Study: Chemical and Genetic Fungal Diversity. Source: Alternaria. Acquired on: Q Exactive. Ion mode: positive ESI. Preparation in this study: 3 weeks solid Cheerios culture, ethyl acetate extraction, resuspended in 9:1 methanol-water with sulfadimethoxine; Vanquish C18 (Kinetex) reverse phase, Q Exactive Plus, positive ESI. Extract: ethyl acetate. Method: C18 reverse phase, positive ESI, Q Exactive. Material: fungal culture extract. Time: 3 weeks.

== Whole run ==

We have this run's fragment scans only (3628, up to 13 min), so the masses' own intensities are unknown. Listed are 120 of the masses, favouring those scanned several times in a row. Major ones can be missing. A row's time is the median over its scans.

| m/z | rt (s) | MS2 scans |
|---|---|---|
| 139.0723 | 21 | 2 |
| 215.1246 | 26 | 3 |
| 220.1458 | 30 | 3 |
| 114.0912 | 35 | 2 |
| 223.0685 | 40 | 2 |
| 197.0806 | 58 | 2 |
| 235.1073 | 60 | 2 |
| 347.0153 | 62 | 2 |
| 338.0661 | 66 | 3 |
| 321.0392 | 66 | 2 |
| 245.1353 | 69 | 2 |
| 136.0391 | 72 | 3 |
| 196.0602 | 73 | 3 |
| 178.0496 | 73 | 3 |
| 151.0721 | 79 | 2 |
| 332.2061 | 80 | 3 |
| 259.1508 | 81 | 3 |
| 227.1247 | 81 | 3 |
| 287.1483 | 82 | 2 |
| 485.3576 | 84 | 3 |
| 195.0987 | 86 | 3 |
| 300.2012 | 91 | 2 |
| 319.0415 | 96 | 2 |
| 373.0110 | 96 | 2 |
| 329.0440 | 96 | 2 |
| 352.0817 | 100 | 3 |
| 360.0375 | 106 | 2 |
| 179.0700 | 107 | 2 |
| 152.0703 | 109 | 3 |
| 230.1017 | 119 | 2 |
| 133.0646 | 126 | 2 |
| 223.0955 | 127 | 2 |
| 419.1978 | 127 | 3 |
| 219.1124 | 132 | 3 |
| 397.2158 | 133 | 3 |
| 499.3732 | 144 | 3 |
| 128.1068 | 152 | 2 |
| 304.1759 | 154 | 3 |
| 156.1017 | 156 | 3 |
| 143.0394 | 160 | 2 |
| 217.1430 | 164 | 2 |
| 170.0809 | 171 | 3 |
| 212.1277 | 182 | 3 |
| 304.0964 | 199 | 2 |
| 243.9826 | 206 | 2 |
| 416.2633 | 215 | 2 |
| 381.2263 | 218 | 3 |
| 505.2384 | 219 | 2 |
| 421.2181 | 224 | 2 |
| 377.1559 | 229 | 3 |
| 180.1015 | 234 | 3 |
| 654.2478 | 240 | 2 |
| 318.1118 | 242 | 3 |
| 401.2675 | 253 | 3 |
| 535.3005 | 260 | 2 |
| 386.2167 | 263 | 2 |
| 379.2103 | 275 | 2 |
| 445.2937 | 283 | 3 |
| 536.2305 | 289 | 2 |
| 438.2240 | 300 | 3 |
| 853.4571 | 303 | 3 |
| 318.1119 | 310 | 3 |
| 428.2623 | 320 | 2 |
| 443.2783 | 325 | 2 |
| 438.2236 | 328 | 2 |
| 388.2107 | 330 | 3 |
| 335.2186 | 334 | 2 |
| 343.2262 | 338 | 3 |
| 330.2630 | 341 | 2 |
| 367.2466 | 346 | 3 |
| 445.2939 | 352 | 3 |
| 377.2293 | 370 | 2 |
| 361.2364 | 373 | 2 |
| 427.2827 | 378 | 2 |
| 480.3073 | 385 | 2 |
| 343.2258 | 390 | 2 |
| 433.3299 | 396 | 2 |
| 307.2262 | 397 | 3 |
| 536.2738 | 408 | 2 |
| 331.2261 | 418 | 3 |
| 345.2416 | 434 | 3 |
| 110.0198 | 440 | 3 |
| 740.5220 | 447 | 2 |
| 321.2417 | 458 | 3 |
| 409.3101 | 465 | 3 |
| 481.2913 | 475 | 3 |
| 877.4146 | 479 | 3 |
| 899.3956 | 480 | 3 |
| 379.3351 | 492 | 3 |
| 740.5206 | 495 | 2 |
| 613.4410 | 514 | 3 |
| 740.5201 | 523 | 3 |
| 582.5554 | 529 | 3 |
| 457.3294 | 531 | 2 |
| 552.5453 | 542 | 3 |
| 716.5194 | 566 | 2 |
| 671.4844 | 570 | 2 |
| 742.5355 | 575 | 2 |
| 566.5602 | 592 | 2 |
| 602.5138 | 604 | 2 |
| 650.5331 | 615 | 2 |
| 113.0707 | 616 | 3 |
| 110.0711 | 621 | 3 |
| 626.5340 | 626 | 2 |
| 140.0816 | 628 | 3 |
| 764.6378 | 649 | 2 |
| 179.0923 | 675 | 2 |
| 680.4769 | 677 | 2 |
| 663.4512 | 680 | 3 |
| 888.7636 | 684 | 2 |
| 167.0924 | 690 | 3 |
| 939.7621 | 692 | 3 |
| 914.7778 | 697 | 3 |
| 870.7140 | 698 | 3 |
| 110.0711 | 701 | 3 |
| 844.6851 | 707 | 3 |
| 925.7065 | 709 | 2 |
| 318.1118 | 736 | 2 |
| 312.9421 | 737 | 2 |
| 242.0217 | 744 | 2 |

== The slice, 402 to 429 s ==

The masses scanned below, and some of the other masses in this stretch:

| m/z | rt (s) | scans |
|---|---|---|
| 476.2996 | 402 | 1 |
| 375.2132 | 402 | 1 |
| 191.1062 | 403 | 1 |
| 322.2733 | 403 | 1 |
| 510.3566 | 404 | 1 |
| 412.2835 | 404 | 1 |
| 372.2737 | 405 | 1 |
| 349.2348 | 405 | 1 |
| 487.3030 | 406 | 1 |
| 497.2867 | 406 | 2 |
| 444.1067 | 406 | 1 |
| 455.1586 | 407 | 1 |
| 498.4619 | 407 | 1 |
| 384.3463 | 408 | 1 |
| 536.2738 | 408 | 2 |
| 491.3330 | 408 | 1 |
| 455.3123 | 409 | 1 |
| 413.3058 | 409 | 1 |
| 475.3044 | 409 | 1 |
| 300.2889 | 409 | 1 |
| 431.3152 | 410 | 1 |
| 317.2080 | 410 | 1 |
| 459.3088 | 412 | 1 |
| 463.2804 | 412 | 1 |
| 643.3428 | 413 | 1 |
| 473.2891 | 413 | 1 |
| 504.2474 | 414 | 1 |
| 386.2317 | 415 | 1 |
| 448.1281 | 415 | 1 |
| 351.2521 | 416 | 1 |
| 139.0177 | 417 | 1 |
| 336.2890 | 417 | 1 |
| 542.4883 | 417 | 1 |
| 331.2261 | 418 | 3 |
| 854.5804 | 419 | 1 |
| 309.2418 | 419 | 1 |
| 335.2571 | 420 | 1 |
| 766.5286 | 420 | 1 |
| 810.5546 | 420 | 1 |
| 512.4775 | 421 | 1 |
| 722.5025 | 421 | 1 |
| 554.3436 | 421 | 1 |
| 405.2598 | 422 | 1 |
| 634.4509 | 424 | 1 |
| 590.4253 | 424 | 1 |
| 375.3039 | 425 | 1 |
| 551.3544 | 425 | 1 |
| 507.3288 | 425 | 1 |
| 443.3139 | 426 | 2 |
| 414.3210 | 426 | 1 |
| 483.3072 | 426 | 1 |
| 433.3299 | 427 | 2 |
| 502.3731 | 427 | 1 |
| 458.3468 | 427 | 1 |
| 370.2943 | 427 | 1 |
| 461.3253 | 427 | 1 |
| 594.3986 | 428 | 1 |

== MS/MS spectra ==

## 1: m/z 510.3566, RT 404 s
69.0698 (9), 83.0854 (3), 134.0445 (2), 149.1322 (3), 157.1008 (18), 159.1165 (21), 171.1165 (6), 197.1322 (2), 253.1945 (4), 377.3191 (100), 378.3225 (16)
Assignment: Ion formula probably C32H48NO4+. Estimated probability 0.88.
Peak assignments:
377.3191 C28H41+
171.1165 C13H15+
159.1165 C12H15+
157.1008 C12H13+
69.0698 C5H9+

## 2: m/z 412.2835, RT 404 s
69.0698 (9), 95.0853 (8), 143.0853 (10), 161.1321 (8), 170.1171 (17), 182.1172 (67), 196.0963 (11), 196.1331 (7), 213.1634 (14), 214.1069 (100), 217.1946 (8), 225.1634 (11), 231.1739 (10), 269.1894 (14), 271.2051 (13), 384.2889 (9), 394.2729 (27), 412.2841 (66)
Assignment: Ion formula C26H38NO3+; adduct and structure open. Estimated probability 0.99. Likely class: Prenol lipids.
Peak assignments:
412.2841 C26H38NO3+ precursor
394.2729 C26H36NO2+ loss of H2O
384.2889 C25H38NO2+ loss of CO
271.2051 C19H27O+
269.1894 C19H25O+
231.1739 C16H23O+
225.1634 C17H21+
217.1946 C16H25+
213.1634 C16H21+
196.1331 C11H18NO2+
196.0963 C10H14NO3+
182.1172 C10H16NO2+
170.1171 C9H16NO2+
161.1321 C12H17+
143.0853 C11H11+
95.0853 C7H11+
69.0698 C5H9+

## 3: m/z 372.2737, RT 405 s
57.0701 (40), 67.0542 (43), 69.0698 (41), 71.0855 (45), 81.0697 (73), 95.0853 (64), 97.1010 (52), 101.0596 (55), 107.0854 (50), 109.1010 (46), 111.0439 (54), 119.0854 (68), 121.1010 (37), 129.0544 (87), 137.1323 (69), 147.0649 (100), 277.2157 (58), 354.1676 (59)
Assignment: Ion C20H38NO5+, likely [M+NH4]+ of C20H34O5; structure open. Estimated probability 0.80.
Peak assignments:
277.2157 C18H29O2+
147.0649 C6H11O4+
137.1323 C10H17+
129.0544 C6H9O3+
119.0854 C9H11+
111.0439 C6H7O2+
109.1010 C8H13+
107.0854 C8H11+
101.0596 C5H9O2+
97.1010 C7H13+
95.0853 C7H11+
81.0697 C6H9+
71.0855 C5H11+
69.0698 C5H9+
67.0542 C5H7+
57.0701 C4H9+

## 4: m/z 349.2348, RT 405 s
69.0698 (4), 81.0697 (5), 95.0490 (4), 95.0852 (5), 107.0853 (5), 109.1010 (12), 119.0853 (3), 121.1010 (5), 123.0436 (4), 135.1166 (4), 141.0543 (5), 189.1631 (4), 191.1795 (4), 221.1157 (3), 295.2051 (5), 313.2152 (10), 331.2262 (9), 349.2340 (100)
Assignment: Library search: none. Formula: undetermined. Fragments with one fitting formula: 141.0543 C7H9O3+, 135.1166 C10H15+, 123.0436 C7H7O2+, 119.0853 C9H11+, 109.1010 C8H13+, 107.0853 C8H11+, 95.0852 C7H11+, 95.0490 C6H7O+, 81.0697 C6H9+, 69.0698 C5H9+.

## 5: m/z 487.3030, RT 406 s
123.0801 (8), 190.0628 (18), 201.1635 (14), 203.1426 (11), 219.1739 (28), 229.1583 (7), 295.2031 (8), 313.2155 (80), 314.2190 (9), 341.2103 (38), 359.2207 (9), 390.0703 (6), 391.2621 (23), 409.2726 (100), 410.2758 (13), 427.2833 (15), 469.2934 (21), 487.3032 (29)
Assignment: Ion C29H43O6+, likely [M+H]+ of C29H42O6; structure open. Estimated probability 0.82.
Peak assignments:
487.3032 C29H43O6+ precursor
469.2934 C29H41O5+ loss of H2O
427.2833 C27H39O4+ loss of C2H4O2
409.2726 C27H37O3+ loss of C2H6O3
391.2621 C27H35O2+
359.2207 C22H31O4+
341.2103 C22H29O3+
313.2155 C21H29O2+
229.1583 C16H21O+
219.1739 C15H23O+
203.1426 C14H19O+
201.1635 C15H21+
190.0628 C11H10O3+•
123.0801 C8H11O+

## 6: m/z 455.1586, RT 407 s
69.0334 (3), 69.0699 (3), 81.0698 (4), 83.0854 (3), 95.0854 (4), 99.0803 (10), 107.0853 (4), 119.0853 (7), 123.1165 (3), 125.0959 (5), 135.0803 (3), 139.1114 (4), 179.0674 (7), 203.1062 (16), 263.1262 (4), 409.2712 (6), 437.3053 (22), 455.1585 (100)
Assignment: Ion C24H29ClNaO5+, likely [M+Na]+ of C24H29ClO5; structure open. A better scan would help confirm this. Estimated probability 0.75.
Peak assignments:
455.1585 C24H29ClNaO5+ precursor
203.1062 C13H15O2+
179.0674 C8H12NaO3+
139.1114 C9H15O+
135.0803 C9H11O+
125.0959 C8H13O+
123.1165 C9H15+
119.0853 C9H11+
107.0853 C8H11+
99.0803 C6H11O+
95.0854 C7H11+
83.0854 C6H11+
81.0698 C6H9+
69.0699 C5H9+
69.0334 C4H5O+

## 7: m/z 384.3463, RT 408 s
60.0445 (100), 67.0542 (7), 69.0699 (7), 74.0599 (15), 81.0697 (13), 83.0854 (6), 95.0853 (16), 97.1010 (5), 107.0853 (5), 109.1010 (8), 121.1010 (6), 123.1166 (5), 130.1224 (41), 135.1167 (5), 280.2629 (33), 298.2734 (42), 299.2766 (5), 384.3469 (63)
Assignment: Tentatively the lipid Cer 23:1;O2 (C23H45NO3, [M+H]+). Estimated probability 0.53.
Peak assignments:
384.3469 C23H46NO3+ precursor
298.2734 C18H36NO2+ loss of C5H10O
280.2629 C18H34NO+
135.1167 C10H15+
130.1224 C7H16NO+
123.1166 C9H15+
109.1010 C8H13+
107.0853 C8H11+
97.1010 C7H13+
95.0853 C7H11+
83.0854 C6H11+
81.0697 C6H9+
74.0599 C3H8NO+
69.0699 C5H9+
67.0542 C5H7+
60.0445 C2H6NO+

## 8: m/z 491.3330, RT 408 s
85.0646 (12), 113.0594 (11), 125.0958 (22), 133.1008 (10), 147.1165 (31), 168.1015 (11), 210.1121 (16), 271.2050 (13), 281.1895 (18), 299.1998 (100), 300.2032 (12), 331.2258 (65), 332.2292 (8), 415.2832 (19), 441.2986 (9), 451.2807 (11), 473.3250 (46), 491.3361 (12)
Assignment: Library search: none. Formula: undetermined. Fragments with one fitting formula: 147.1165 C11H15+, 133.1008 C10H13+, 125.0958 C8H13O+, 113.0594 C6H9O2+, 85.0646 C5H9O+.

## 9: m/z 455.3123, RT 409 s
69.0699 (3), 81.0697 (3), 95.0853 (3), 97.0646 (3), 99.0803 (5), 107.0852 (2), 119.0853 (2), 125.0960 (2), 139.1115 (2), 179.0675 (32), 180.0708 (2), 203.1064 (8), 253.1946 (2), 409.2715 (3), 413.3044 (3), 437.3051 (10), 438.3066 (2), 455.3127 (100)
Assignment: Ion formula probably C24H43N2O6+. A better scan would help confirm this.

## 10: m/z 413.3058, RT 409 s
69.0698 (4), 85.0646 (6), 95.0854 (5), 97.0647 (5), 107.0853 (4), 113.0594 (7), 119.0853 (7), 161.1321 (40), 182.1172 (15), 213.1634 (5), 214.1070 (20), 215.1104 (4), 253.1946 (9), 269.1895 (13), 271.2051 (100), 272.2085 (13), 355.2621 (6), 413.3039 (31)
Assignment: Ion formula probably C27H41O3+. A better scan would help confirm this. Estimated probability 0.50.
Peak assignments:
413.3039 C27H41O3+ precursor
355.2621 C24H35O2+ loss of C3H6O
271.2051 C19H27O+
269.1895 C19H25O+
253.1946 C19H25+
213.1634 C16H21+
161.1321 C12H17+
119.0853 C9H11+
113.0594 C6H9O2+
97.0647 C6H9O+
95.0854 C7H11+
85.0646 C5H9O+
69.0698 C5H9+

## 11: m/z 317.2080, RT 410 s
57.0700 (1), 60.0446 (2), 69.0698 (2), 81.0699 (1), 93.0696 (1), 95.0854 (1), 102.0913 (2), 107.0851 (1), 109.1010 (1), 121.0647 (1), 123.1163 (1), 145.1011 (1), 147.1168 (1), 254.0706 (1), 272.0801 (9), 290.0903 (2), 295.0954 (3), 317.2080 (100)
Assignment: Ion formula probably C18H30NaO3+.

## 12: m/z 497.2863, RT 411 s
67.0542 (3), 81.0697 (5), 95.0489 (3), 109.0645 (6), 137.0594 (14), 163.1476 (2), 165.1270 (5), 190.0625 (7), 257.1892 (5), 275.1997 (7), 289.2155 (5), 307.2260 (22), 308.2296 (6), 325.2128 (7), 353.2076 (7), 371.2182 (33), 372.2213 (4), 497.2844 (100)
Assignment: Ion formula probably C28H42NaO6+. Estimated probability 0.63.
Peak assignments:
497.2844 C28H42NaO6+ precursor
371.2182 C21H32NaO4+
353.2076 C21H30NaO3+
325.2128 C20H30NaO2+
307.2260 C19H31O3+
289.2155 C19H29O2+
275.1997 C18H27O2+
257.1892 C18H25O+
190.0625 C11H10O3+•
165.1270 C11H17O+
163.1476 C12H19+
137.0594 C8H9O2+
109.0645 C7H9O+
95.0489 C6H7O+
81.0697 C6H9+
67.0542 C5H7+

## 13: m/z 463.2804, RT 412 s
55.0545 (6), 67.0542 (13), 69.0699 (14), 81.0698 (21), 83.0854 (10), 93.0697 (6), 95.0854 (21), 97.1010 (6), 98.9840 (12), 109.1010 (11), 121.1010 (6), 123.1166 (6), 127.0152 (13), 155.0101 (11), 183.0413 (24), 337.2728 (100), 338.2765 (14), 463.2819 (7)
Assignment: [M+H]+ of C23H43O7P; a weak lead is CCCCCC=CCC=CCCCCCCCC(=O)OCC(O)COP(=O)(O)OCC or something close to it. Estimated probability 0.59.
Peak assignments:
463.2819 C23H44O7P+ precursor
337.2728 C21H37O3+
183.0413 C5H12O5P+
155.0101 C3H8O5P+
127.0152 C2H8O4P+
123.1166 C9H15+
109.1010 C8H13+
98.9840 H4O4P+
97.1010 C7H13+
95.0854 C7H11+
93.0697 C7H9+
83.0854 C6H11+
81.0698 C6H9+
69.0699 C5H9+
67.0542 C5H7+
55.0545 C4H7+

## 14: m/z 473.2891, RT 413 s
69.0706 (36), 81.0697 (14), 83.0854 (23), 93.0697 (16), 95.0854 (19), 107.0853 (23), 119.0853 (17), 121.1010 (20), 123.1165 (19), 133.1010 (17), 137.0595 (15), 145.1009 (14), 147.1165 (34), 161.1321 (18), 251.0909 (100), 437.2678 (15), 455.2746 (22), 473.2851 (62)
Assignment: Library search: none. Formula: undetermined. Precursor loses 2 H2O to 437.2678. Fragments with one fitting formula: 161.1321 C12H17+, 147.1165 C11H15+, 145.1009 C11H13+, 137.0595 C8H9O2+, 133.1010 C10H13+, 123.1165 C9H15+, 119.0853 C9H11+, 107.0853 C8H11+, 95.0854 C7H11+, 93.0697 C7H9+, 83.0854 C6H11+, 81.0697 C6H9+.

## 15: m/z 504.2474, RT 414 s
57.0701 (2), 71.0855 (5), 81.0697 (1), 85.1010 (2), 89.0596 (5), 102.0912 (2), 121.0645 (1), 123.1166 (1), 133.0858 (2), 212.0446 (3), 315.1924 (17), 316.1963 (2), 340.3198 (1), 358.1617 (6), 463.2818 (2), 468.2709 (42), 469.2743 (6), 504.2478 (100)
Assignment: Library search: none. Formula: undetermined. Precursor loses HCl to 468.2709. Fragments with one fitting formula: 133.0858 C6H13O3+, 102.0912 C5H12NO+, 89.0596 C4H9O2+, 85.1010 C6H13+, 71.0855 C5H11+.

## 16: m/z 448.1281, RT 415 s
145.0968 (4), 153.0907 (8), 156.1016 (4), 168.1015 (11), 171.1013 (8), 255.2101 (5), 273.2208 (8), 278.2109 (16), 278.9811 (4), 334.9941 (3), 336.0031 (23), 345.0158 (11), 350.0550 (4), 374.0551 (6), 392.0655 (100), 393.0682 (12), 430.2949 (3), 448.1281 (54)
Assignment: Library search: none. Formula candidates: C18H28NO8P2+ 0.31. Precursor loses C4H8 to 392.0655. Fragments with one fitting formula: 171.1013 C9H15O3+, 153.0907 C9H13O2+.

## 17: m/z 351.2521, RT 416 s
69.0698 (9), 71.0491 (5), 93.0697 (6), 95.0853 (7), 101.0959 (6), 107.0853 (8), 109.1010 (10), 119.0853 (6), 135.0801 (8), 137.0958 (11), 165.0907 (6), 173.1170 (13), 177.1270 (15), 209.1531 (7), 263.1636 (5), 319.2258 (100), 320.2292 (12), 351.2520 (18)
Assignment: Ion C21H35O4+, likely [M+H]+ of C21H34O4; structure open. Estimated probability 0.81.
Peak assignments:
351.2520 C21H35O4+ precursor
319.2258 C20H31O3+ loss of CH4O
263.1636 C16H23O3+ loss of C5H12O
209.1531 C13H21O2+
177.1270 C12H17O+
173.1170 C9H17O3+
165.0907 C10H13O2+
137.0958 C9H13O+
135.0801 C9H11O+
119.0853 C9H11+
109.1010 C8H13+
107.0853 C8H11+
101.0959 C6H13O+
95.0853 C7H11+
93.0697 C7H9+
71.0491 C4H7O+
69.0698 C5H9+

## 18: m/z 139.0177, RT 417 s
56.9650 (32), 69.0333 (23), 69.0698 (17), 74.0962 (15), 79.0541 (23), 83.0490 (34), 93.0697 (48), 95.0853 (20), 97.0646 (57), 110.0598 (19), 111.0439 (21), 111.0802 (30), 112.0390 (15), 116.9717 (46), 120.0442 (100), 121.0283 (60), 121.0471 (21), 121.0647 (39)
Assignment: Reads as calcium adduct ion (CaC4H7N2O+). A better scan would help confirm this. Estimated probability 0.77.

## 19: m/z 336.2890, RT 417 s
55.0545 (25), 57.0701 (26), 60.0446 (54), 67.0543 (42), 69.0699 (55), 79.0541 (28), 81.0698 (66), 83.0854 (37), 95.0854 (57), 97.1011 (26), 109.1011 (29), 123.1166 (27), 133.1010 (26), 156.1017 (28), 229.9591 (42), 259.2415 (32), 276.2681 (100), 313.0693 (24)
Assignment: Ion formula C21H38NO2+; adduct and structure open. Estimated probability 1.00.
Ranked candidates for C21H39NO3 [M+H-H2O]+:
CCCCCCCCCCCCCC1=C(C(O)C(CO)NC(C)=O)C1 13%
other 87%
Peak assignments:
276.2681 C19H34N+ loss of C2H4O2
259.2415 C19H31+ loss of C2H7NO2
156.1017 C8H14NO2+
133.1010 C10H13+
123.1166 C9H15+
109.1011 C8H13+
97.1011 C7H13+
95.0854 C7H11+
83.0854 C6H11+
81.0698 C6H9+
79.0541 C6H7+
69.0699 C5H9+
67.0543 C5H7+
60.0446 C2H6NO+
57.0701 C4H9+
55.0545 C4H7+

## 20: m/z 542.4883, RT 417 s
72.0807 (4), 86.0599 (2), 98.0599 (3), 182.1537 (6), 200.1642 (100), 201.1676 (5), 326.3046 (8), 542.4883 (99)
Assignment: Ion formula probably C31H64N3O4+. Estimated probability 0.58.
Peak assignments:
542.4883 C31H64N3O4+ precursor
326.3046 C20H40NO2+
200.1642 C11H22NO2+
182.1537 C11H20NO+

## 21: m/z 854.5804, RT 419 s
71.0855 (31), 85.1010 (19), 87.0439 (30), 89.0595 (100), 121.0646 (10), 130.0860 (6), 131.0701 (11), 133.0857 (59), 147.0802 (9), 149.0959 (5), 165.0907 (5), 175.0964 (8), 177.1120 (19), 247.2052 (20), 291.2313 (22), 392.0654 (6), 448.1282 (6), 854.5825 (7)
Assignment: [M+NH4]+ of C43H80O15; a weak lead is CCCCCCCCCc1ccc(OCCOCCOCCOCCOCCOCCOCCOCCOCCOCCOCCOCCOCCOCCO)cc1 or something close to it. Estimated probability 0.52.
Ranked candidates for C43H80O15 [M+NH4]+:
CCCCCCCCCc1ccc(OCCOCCOCCOCCOCCOCCOCCOCCOCCOCCOCCOCCOCCOCCO)cc1 33%
CCC(C)CCC(CC)c1ccc(OCCOCCOCCOCCOCCOCCOCCOCCOCCOCCOCCOCCOCCOCCO)cc1 6%
CCCCCCC(C)(C)c1ccc(OCCOCCOCCOCCOCCOCCOCCOCCOCCOCCOCCOCCOCCOCCO)cc1 4%
other 57%
Peak assignments:
854.5825 C43H84NO15+ precursor
448.1282 C14H26NO15+
392.0654 C10H18NO15+
291.2313 C19H31O2+
247.2052 C17H27O+
177.1120 C8H17O4+
175.0964 C8H15O4+
165.0907 C10H13O2+
149.0959 C10H13O+
147.0802 C10H11O+
133.0857 C6H13O3+
131.0701 C6H11O3+
121.0646 C8H9O+
89.0595 C4H9O2+
87.0439 C4H7O2+
85.1010 C6H13+
71.0855 C5H11+

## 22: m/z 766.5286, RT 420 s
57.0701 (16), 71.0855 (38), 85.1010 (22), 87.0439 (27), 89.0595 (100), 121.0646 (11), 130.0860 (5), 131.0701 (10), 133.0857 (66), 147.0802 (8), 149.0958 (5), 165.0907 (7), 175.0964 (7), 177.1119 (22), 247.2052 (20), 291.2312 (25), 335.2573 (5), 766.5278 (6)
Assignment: [M+NH4]+ of C39H72O13; a weak lead is CCCCCCCCCc1ccc(OCCOCCOCCOCCOCCOCCOCCOCCOCCOCCOCCOCCO)cc1 or something close to it. Estimated probability 0.52.
Ranked candidates for C39H72O13 [M+NH4]+:
CCCCCCCCCc1ccc(OCCOCCOCCOCCOCCOCCOCCOCCOCCOCCOCCOCCO)cc1 33%
CCCCCCC(C)(C)c1ccc(OCCOCCOCCOCCOCCOCCOCCOCCOCCOCCOCCOCCO)cc1 4%
other 63%
Peak assignments:
766.5278 C39H76NO13+ precursor
335.2573 C21H35O3+
291.2312 C19H31O2+
247.2052 C17H27O+
177.1119 C8H17O4+
175.0964 C8H15O4+
165.0907 C10H13O2+
149.0958 C10H13O+
147.0802 C10H11O+
133.0857 C6H13O3+
131.0701 C6H11O3+
121.0646 C8H9O+
89.0595 C4H9O2+
87.0439 C4H7O2+
85.1010 C6H13+
71.0855 C5H11+
57.0701 C4H9+

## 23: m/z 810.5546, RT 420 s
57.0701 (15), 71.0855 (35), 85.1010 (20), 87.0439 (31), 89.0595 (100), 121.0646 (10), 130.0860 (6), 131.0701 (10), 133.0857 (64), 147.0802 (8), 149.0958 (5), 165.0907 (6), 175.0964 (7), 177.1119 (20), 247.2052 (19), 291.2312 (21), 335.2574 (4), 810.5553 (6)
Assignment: [M+NH4]+ of C41H76O14; a weak lead is CCCCCCCCCc1ccc(OCCOCCOCCOCCOCCOCCOCCOCCOCCOCCOCCOCCOCCO)cc1 or something close to it. Estimated probability 0.52.
Ranked candidates for C41H76O14 [M+NH4]+:
CCCCCCCCCc1ccc(OCCOCCOCCOCCOCCOCCOCCOCCOCCOCCOCCOCCOCCO)cc1 23%
CCCCCCC(C)(C)c1ccc(OCCOCCOCCOCCOCCOCCOCCOCCOCCOCCOCCOCCOCCO)cc1 5%
CCC(C)CCC(CC)c1ccc(OCCOCCOCCOCCOCCOCCOCCOCCOCCOCCOCCOCCOCCO)cc1 5%
CCCCCC(C)(CC)c1ccc(OCCOCCOCCOCCOCCOCCOCCOCCOCCOCCOCCOCCOCCO)cc1 3%
other 64%
Peak assignments:
810.5553 C41H80NO14+ precursor
335.2574 C21H35O3+
291.2312 C19H31O2+
247.2052 C17H27O+
177.1119 C8H17O4+
175.0964 C8H15O4+
165.0907 C10H13O2+
149.0958 C10H13O+
147.0802 C10H11O+
133.0857 C6H13O3+
131.0701 C6H11O3+
121.0646 C8H9O+
89.0595 C4H9O2+
87.0439 C4H7O2+
85.1010 C6H13+
71.0855 C5H11+
57.0701 C4H9+

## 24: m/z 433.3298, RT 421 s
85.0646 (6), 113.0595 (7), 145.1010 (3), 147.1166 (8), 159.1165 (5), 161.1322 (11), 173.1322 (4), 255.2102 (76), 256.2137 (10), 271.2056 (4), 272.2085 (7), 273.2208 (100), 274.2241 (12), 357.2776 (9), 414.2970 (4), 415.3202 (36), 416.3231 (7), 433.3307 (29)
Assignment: [M+H]+ of C27H44O4; a weak lead is Barbourgenin, CC1C2C(CC3C4CCC5CC(O)CCC5(C)C4CCC32C)OC12CCC(CO)CO2 or something close to it. Estimated probability 0.50.
Peak assignments:
433.3307 C27H45O4+ precursor
415.3202 C27H43O3+ loss of H2O
357.2776 C24H37O2+ loss of C3H8O2
273.2208 C19H29O+
271.2056 C19H27O+
255.2102 C19H27+
161.1322 C12H17+
159.1165 C12H15+
147.1166 C11H15+
113.0595 C6H9O2+
85.0646 C5H9O+

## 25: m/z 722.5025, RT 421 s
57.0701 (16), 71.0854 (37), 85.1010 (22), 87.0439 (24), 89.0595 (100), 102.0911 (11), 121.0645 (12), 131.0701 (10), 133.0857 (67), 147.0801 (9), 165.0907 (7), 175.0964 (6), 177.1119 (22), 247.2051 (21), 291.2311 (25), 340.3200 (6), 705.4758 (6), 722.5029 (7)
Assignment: [M+NH4]+ of C37H68O12; a weak lead is CCCCCCCCCc1ccc(OCCOCCOCCOCCOCCOCCOCCOCCOCCOCCOCCO)cc1 or something close to it. Estimated probability 0.52.
Ranked candidates for C37H68O12 [M+NH4]+:
CCCCCCCCCc1ccc(OCCOCCOCCOCCOCCOCCOCCOCCOCCOCCOCCO)cc1 37%
CCCCCCC(C)(C)c1ccc(OCCOCCOCCOCCOCCOCCOCCOCCOCCOCCOCCO)cc1 11%
CCC(C)CCC(CC)c1ccc(OCCOCCOCCOCCOCCOCCOCCOCCOCCOCCOCCO)cc1 6%
other 46%
Peak assignments:
722.5029 C37H72NO12+ precursor
705.4758 C37H69O12+ loss of NH3
340.3200 C21H42NO2+
291.2311 C19H31O2+
247.2051 C17H27O+
177.1119 C8H17O4+
175.0964 C8H15O4+
165.0907 C10H13O2+
147.0801 C10H11O+
133.0857 C6H13O3+
131.0701 C6H11O3+
121.0645 C8H9O+
89.0595 C4H9O2+
87.0439 C4H7O2+
85.1010 C6H13+
71.0854 C5H11+
57.0701 C4H9+

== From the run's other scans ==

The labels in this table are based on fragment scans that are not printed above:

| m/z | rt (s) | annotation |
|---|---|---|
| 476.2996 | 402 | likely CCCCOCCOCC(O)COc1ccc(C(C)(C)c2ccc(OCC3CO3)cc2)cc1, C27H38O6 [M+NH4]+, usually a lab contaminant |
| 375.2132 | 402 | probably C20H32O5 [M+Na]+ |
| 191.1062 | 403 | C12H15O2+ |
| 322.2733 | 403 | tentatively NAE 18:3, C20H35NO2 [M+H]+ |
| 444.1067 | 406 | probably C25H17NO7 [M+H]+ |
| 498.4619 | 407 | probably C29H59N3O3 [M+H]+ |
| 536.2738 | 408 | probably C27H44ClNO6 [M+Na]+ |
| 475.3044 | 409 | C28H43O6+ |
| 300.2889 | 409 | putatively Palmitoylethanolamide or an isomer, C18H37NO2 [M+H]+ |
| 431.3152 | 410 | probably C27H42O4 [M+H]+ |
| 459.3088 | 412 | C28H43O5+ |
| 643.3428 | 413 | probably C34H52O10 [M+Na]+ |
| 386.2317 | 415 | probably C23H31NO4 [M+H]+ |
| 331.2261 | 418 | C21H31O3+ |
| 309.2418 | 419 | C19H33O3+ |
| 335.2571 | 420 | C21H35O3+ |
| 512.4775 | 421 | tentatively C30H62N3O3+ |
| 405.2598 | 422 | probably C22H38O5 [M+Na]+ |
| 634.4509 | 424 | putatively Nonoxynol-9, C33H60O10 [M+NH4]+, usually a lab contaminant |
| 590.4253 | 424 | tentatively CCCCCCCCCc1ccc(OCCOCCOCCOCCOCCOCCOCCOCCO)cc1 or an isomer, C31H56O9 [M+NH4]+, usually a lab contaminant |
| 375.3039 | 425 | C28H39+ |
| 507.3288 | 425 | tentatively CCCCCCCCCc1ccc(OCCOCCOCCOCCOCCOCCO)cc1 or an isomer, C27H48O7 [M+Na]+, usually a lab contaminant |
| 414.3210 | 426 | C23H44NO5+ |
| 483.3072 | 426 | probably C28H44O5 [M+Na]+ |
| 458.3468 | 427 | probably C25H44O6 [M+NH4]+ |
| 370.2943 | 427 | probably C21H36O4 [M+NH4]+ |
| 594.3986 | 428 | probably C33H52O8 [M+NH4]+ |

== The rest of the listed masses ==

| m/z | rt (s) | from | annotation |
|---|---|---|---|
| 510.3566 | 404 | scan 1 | tentatively C32H48NO4+ |
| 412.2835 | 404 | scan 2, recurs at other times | C26H38NO3+ (perhaps background, or a peak's tail) |
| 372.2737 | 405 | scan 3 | probably C20H34O5 [M+NH4]+ |
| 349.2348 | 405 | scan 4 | unassigned |
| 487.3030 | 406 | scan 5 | probably C29H42O6 [M+H]+ |
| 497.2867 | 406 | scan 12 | tentatively C28H42NaO6+ |
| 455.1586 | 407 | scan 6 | probably C24H29ClO5 [M+Na]+ |
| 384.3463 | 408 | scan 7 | tentatively Cer 23:1;O2, C23H45NO3 [M+H]+ |
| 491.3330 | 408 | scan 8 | unassigned |
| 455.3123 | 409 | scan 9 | tentatively C24H43N2O6+ |
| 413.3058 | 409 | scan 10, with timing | probably [M+H-H2O]+ of the molecule that gives 431.3152 (C27H42O4) |
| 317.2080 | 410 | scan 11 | tentatively C18H30NaO3+ |
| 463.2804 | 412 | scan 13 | tentatively CCCCCC=CCC=CCCCCCCCC(=O)OCC(O)COP(=O)(O)OCC or an isomer, C23H43O7P [M+H]+ |
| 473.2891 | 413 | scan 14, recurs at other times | unassigned (perhaps background, or a peak's tail) |
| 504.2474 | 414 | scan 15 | unassigned |
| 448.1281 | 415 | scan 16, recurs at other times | unassigned (perhaps background, or a peak's tail) |
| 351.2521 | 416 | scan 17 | probably C21H34O4 [M+H]+ |
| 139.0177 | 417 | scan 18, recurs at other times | probably a calcium adduct ion (perhaps background, or a peak's tail) |
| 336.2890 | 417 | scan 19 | C21H38NO2+ |
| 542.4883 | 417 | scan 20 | tentatively C31H64N3O4+ |
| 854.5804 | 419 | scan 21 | tentatively CCCCCCCCCc1ccc(OCCOCCOCCOCCOCCOCCOCCOCCOCCOCCOCCOCCOCCOCCO)cc1 or an isomer, C43H80O15 [M+NH4]+, usually a lab contaminant |
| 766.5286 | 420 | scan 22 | tentatively CCCCCCCCCc1ccc(OCCOCCOCCOCCOCCOCCOCCOCCOCCOCCOCCOCCO)cc1 or an isomer, C39H72O13 [M+NH4]+, usually a lab contaminant |
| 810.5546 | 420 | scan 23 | tentatively CCCCCCCCCc1ccc(OCCOCCOCCOCCOCCOCCOCCOCCOCCOCCOCCOCCOCCO)cc1 or an isomer, C41H76O14 [M+NH4]+, usually a lab contaminant |
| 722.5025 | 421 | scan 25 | tentatively CCCCCCCCCc1ccc(OCCOCCOCCOCCOCCOCCOCCOCCOCCOCCOCCO)cc1 or an isomer, C37H68O12 [M+NH4]+, usually a lab contaminant |
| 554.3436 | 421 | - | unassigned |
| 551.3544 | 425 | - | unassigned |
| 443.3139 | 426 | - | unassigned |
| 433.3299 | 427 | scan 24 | tentatively Barbourgenin or an isomer, C27H44O4 [M+H]+ |
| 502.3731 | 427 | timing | probably [M+NH4]+ of the molecule that gives 507.3288 (tentatively CCCCCCCCCc1ccc(OCCOCCOCCOCCOCCOCCO)cc1 or an isomer), usually a lab contaminant |
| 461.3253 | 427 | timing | probably [M+H]+ of the molecule that gives 483.3072 (C28H44O5) |

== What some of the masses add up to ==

- At 410 s, 2 masses probably come from one molecule, C27H42O4: 431.3152 [M+H]+ and 413.3058 [M+H-H2O]+.
- At 425 s, 2 masses probably come from one molecule, tentatively CCCCCCCCCc1ccc(OCCOCCOCCOCCOCCOCCO)cc1 or an isomer (C27H48O7), usually a lab contaminant: 507.3288 [M+Na]+ and 502.3731 [M+NH4]+.
- At 426 s, 2 masses probably come from one molecule, C28H44O5: 483.3072 [M+Na]+ and 461.3253 [M+H]+.